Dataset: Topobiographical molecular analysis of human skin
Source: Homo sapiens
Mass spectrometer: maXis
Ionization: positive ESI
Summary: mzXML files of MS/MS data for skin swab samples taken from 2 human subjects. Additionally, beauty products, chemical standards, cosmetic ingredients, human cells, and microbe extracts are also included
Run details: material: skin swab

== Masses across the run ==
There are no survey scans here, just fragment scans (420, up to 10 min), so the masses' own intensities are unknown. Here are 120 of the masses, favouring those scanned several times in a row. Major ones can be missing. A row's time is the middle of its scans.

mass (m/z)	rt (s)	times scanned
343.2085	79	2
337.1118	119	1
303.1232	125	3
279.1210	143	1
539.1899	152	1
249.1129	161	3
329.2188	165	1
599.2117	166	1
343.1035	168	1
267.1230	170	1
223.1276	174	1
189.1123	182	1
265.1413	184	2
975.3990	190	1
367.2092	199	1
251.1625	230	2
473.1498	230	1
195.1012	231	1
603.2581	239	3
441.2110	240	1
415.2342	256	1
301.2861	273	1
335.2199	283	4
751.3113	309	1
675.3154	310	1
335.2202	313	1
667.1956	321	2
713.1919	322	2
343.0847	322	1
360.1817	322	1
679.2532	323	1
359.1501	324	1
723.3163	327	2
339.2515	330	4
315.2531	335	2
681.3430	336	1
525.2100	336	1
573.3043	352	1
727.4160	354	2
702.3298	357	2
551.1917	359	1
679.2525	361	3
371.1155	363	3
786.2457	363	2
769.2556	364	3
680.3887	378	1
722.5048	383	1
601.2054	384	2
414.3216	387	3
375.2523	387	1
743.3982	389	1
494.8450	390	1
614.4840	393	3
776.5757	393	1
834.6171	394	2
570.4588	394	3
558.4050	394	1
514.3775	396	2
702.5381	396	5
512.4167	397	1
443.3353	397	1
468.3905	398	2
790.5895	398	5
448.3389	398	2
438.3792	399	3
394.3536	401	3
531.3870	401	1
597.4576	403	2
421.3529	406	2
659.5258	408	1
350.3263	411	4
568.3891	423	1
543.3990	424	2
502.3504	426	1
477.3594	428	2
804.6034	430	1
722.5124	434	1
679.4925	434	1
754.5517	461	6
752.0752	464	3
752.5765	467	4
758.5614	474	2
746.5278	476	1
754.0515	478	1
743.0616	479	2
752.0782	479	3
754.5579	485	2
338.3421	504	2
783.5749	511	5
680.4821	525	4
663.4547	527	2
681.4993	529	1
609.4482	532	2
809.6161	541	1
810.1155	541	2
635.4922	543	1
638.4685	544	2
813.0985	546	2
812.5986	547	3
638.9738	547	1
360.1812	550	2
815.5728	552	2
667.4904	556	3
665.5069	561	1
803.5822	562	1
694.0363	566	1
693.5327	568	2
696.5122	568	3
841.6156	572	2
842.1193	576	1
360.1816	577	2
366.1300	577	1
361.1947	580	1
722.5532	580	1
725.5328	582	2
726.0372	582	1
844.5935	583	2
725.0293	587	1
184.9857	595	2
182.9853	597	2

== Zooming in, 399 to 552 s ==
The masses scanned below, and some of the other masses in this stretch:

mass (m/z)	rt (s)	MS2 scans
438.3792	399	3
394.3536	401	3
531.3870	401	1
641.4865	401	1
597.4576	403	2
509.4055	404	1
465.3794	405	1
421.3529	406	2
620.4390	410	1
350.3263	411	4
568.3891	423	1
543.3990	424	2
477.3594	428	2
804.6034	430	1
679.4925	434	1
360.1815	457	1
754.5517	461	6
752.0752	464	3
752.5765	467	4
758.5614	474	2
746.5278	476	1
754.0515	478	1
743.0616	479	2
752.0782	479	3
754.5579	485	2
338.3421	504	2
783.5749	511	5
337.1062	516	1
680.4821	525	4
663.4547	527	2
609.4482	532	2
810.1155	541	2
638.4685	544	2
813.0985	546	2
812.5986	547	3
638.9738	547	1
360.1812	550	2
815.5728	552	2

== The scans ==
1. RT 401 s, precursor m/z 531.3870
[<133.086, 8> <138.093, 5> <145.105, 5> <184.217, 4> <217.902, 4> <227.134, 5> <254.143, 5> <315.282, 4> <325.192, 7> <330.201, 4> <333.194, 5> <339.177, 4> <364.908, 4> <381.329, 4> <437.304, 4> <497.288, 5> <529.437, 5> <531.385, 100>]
Ion formula probably C27H56NaO8+. This ion alone may not settle the call.

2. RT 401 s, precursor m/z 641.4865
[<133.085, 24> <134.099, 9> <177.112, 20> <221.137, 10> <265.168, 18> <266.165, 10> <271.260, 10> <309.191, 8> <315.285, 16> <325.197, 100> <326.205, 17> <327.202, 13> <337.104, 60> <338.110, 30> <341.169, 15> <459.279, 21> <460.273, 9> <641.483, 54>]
Ion formula probably C33H69O11+. A better scan would help confirm this. (p = 0.73).
Assigned peaks:
  641.483 precursor
  459.279 C20H43O11+ (loss of C13H26)
  315.285 C19H39O3+
  309.191 C14H29O7+
  271.260 C17H35O2+
  221.137 C10H21O5+
  177.112 C8H17O4+
  133.085 C6H13O3+
Candidates for C33H68O11 [M+H]+, with the chance of each:
  C13-Alcohol-10-ethoxylate, CCCCCCCCCCCCCOCCOCCOCCOCCOCCOCCOCCOCCOCCOCCO, p=0.14
  CC(C)CCCCCCCCCCOCCOCCOCCOCCOCCOCCOCCOCCOCCOCCO, p=0.05
  something else, p=0.81

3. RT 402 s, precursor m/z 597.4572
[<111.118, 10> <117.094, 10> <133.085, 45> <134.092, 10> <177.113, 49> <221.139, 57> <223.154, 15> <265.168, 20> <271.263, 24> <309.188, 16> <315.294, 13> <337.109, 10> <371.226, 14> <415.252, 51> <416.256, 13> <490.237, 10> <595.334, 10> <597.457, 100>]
Ion C31H65O10+, likely [M+H]+ of C31H64O10; structure open.

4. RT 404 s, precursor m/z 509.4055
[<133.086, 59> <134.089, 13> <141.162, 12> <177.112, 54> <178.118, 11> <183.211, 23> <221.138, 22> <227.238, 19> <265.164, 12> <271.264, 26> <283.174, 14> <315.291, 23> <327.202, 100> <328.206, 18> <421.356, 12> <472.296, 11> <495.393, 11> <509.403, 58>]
Ion C27H57O8+, likely [M+H]+ of C27H56O8; structure open. A better scan would help confirm this. (p = 0.82).
Assigned peaks:
  509.403 precursor
  327.202 C14H31O8+ (loss of C13H26)
  315.291 C19H39O3+ (loss of C8H18O5)
  283.174 C12H27O7+
  271.264 C17H35O2+
  265.164 C12H25O6+
  183.211 C13H27+
  141.162 C10H21+
Candidates for C27H56O8 [M+H]+, with the chance of each:
  CCCCCCCCCCCCCOCCOCCOCCOCCOCCOCCOCCO, p=0.22
  CC(C)CCCCCCCCCCOCCOCCOCCOCCOCCOCCOCCO, p=0.09
  something else, p=0.69

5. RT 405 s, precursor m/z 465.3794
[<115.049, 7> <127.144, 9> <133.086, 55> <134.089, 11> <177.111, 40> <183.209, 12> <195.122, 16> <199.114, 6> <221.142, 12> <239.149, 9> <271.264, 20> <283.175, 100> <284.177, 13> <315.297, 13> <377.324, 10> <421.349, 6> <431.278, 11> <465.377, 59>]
Ion C25H53O7+, likely [M+H]+ of C25H52O7; structure open. (p = 0.90). Likely class: Organooxygen compounds.
Assigned peaks:
  465.377 precursor
  421.349 C23H49O6+ (loss of C2H4O)
  377.324 C21H45O5+ (loss of C4H8O2)
  283.175 C12H27O7+ (loss of C13H26)
  271.264 C17H35O2+ (loss of C8H18O5)
  239.149 C10H23O6+
  195.122 C8H19O5+
  183.209 C13H27+
Candidates for C25H52O7 [M+H]+, with the chance of each:
  CCCCCCCCCCCCCOCCOCCOCCOCCOCCOCCO, p=0.21
  CC(C)CCCCCCCCCCOCCOCCOCCOCCOCCOCCO, p=0.12
  something else, p=0.67

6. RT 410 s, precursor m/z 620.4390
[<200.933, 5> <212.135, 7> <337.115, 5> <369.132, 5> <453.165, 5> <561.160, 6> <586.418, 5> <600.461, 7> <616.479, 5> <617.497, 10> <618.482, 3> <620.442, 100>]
Ion formula probably C30H63NNaO10+. This ion alone may not settle the call.

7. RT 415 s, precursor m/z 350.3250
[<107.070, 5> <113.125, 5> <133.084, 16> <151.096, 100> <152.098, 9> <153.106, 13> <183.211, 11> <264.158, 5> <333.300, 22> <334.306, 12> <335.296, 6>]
[M+NH4]+ of C19H40O4; a weak lead is 2-[2-(2-tridecoxyethoxy)ethoxy]ethanol, CCCCCCCCCCCCCOCCOCCOCCO or something close to it. (p = 0.51). Likely class: Organooxygen compounds.
Assigned peaks:
  333.300 C19H41O4+ (loss of NH3)
  183.211 C13H27+
  151.096 C6H15O4+ (loss of C13H29N)
  107.070 C4H11O3+
Candidates for C19H40O4 [M+NH4]+, with the chance of each:
  2-[2-(2-tridecoxyethoxy)ethoxy]ethanol, CCCCCCCCCCCCCOCCOCCOCCO, p=0.22
  something else, p=0.78

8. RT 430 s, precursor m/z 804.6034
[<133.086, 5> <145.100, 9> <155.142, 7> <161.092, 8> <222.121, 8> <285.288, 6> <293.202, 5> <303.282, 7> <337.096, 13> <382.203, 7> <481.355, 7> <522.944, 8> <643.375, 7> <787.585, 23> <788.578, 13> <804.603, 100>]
Ion formula probably C40H86NO14+. A better scan would help confirm this.

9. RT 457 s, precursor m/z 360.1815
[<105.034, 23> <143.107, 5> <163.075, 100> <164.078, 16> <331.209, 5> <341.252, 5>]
Likely Di(propylene glycol) dibenzoate, CC(COCC(C)OC(=O)c1ccccc1)OC(=O)c1ccccc1 or a close isomer (C20H22O5, [M+NH4]+). (p = 0.82). Likely class: Benzene and substituted derivatives.
Assigned peaks:
  163.075 C10H11O2+ (loss of C10H15NO3)
  143.107 C8H15O2+
  105.034 C7H5O+
Candidates for C20H22O5 [M+NH4]+, with the chance of each:
  Di(propylene glycol) dibenzoate, CC(COCC(C)OC(=O)c1ccccc1)OC(=O)c1ccccc1, p=0.34
  2-(2-benzoyloxypropoxy)propyl benzoate, CC(COC(=O)c1ccccc1)OCC(C)OC(=O)c1ccccc1, p=0.14
  2-(1-benzoyloxypropan-2-yloxy)propyl benzoate, CC(COC(=O)c1ccccc1)OC(C)COC(=O)c1ccccc1, p=0.06
  3-(3-benzoyloxypropoxy)propyl benzoate, O=C(OCCCOCCCOC(=O)c1ccccc1)c1ccccc1, p=0.04
  something else, p=0.42

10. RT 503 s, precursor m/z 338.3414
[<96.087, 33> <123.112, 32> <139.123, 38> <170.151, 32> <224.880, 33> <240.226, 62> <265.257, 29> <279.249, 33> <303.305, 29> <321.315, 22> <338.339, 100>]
Ion formula probably C22H44NO+. A better scan would help confirm this.

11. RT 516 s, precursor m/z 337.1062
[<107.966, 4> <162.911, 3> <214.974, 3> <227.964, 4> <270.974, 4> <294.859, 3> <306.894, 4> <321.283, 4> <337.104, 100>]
Ion formula C18H18NaO5+; adduct and structure open. This ion alone may not settle the call.

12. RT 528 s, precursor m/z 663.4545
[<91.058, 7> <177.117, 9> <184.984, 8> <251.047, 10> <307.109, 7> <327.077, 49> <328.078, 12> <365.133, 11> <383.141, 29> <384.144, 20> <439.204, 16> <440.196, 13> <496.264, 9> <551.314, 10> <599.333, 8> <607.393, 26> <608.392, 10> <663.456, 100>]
Ion formula probably C42H64O4P+.

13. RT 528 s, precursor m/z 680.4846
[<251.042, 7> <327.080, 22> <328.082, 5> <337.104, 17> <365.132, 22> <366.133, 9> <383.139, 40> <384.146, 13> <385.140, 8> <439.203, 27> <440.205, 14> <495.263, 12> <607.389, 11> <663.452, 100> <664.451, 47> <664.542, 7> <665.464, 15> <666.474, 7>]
Ion formula probably C42H67NO4P+. (p = 0.84).
Assigned peaks:
  664.451 C41H63NO4P+ (loss of CH4)
  663.452 C42H64O4P+ (loss of NH3)
  607.389 C38H56O4P+ (loss of C4H11N)
  495.263 C30H40O4P+ (loss of C12H27N)
  439.203 C26H32O4P+
  383.139 C22H24O4P+
  251.042 C12H12O4P+

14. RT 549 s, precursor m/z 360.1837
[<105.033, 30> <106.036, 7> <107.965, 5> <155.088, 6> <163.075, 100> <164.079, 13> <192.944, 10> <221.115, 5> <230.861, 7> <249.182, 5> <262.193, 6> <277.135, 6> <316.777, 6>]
Likely Di(propylene glycol) dibenzoate, CC(COCC(C)OC(=O)c1ccccc1)OC(=O)c1ccccc1 or a close isomer (C20H22O5, [M+NH4]+). (p = 0.80). Likely class: Benzene and substituted derivatives.
Assigned peaks:
  221.115 C13H17O3+ (loss of C7H9NO2)
  163.075 C10H11O2+ (loss of C10H15NO3)
  105.033 C7H5O+
Candidates for C20H22O5 [M+NH4]+, with the chance of each:
  Di(propylene glycol) dibenzoate, CC(COCC(C)OC(=O)c1ccccc1)OC(=O)c1ccccc1, p=0.33
  2-(2-benzoyloxypropoxy)propyl benzoate, CC(COC(=O)c1ccccc1)OCC(C)OC(=O)c1ccccc1, p=0.14
  2-(1-benzoyloxypropan-2-yloxy)propyl benzoate, CC(COC(=O)c1ccccc1)OC(C)COC(=O)c1ccccc1, p=0.06
  3-(3-benzoyloxypropoxy)propyl benzoate, O=C(OCCCOCCCOC(=O)c1ccccc1)c1ccccc1, p=0.04
  something else, p=0.43

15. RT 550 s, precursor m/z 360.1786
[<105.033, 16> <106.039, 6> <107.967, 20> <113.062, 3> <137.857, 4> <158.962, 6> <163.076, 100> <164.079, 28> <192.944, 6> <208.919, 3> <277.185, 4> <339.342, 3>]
Likely Di(propylene glycol) dibenzoate, CC(COCC(C)OC(=O)c1ccccc1)OC(=O)c1ccccc1 or a close isomer (C20H22O5, [M+NH4]+). (p = 0.75). Likely class: Benzene and substituted derivatives.
Assigned peaks:
  163.076 C10H11O2+ (loss of C10H15NO3)
  105.033 C7H5O+
Candidates for C20H22O5 [M+NH4]+, with the chance of each:
  Di(propylene glycol) dibenzoate, CC(COCC(C)OC(=O)c1ccccc1)OC(=O)c1ccccc1, p=0.29
  2-(2-benzoyloxypropoxy)propyl benzoate, CC(COC(=O)c1ccccc1)OCC(C)OC(=O)c1ccccc1, p=0.14
  2-(1-benzoyloxypropan-2-yloxy)propyl benzoate, CC(COC(=O)c1ccccc1)OC(C)COC(=O)c1ccccc1, p=0.05
  3-(3-benzoyloxypropoxy)propyl benzoate, O=C(OCCCOCCCOC(=O)c1ccccc1)c1ccccc1, p=0.04
  something else, p=0.48

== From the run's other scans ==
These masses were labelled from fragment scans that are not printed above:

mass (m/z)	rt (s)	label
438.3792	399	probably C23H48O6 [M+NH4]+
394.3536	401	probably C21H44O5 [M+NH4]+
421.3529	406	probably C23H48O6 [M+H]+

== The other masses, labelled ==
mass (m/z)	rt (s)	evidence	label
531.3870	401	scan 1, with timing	probably [M+Na]+ of the molecule that gives 509.4055 (C27H56O8)
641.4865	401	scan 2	tentatively C33H69O11+
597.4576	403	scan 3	probably C31H64O10 [M+H]+
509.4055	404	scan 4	probably C27H56O8 [M+H]+
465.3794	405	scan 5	probably C25H52O7 [M+H]+
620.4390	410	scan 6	tentatively C30H63NNaO10+
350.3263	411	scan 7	tentatively 2-[2-(2-tridecoxyethoxy)ethoxy]ethanol or an isomer, C19H40O4 [M+NH4]+, usually a lab contaminant
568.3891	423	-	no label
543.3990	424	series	probably a PEG-type polymer or detergent, in a series with steps of C2H4O
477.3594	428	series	probably a PEG-type polymer or detergent, in a series with steps of C2H4O
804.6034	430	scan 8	tentatively C40H86NO14+
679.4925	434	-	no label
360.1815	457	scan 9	likely Di(propylene glycol) dibenzoate or an isomer, C20H22O5 [M+NH4]+, usually a lab contaminant
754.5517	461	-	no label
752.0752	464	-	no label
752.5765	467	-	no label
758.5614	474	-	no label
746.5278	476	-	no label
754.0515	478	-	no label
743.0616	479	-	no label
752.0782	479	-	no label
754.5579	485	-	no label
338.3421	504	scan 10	tentatively C22H44NO+
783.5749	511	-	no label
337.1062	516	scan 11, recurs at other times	probably C18H18NaO5+ (perhaps background, or a peak's tail)
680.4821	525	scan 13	tentatively C42H67NO4P+
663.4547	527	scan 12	tentatively C42H64O4P+
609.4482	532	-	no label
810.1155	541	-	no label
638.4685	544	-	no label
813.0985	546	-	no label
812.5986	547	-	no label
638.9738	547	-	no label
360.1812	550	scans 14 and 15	likely Di(propylene glycol) dibenzoate or an isomer, C20H22O5 [M+NH4]+, usually a lab contaminant
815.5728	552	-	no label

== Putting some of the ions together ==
- At 404 s, 2 masses probably come from one molecule, C27H56O8: 509.4055 [M+H]+ and 531.3870 [M+Na]+.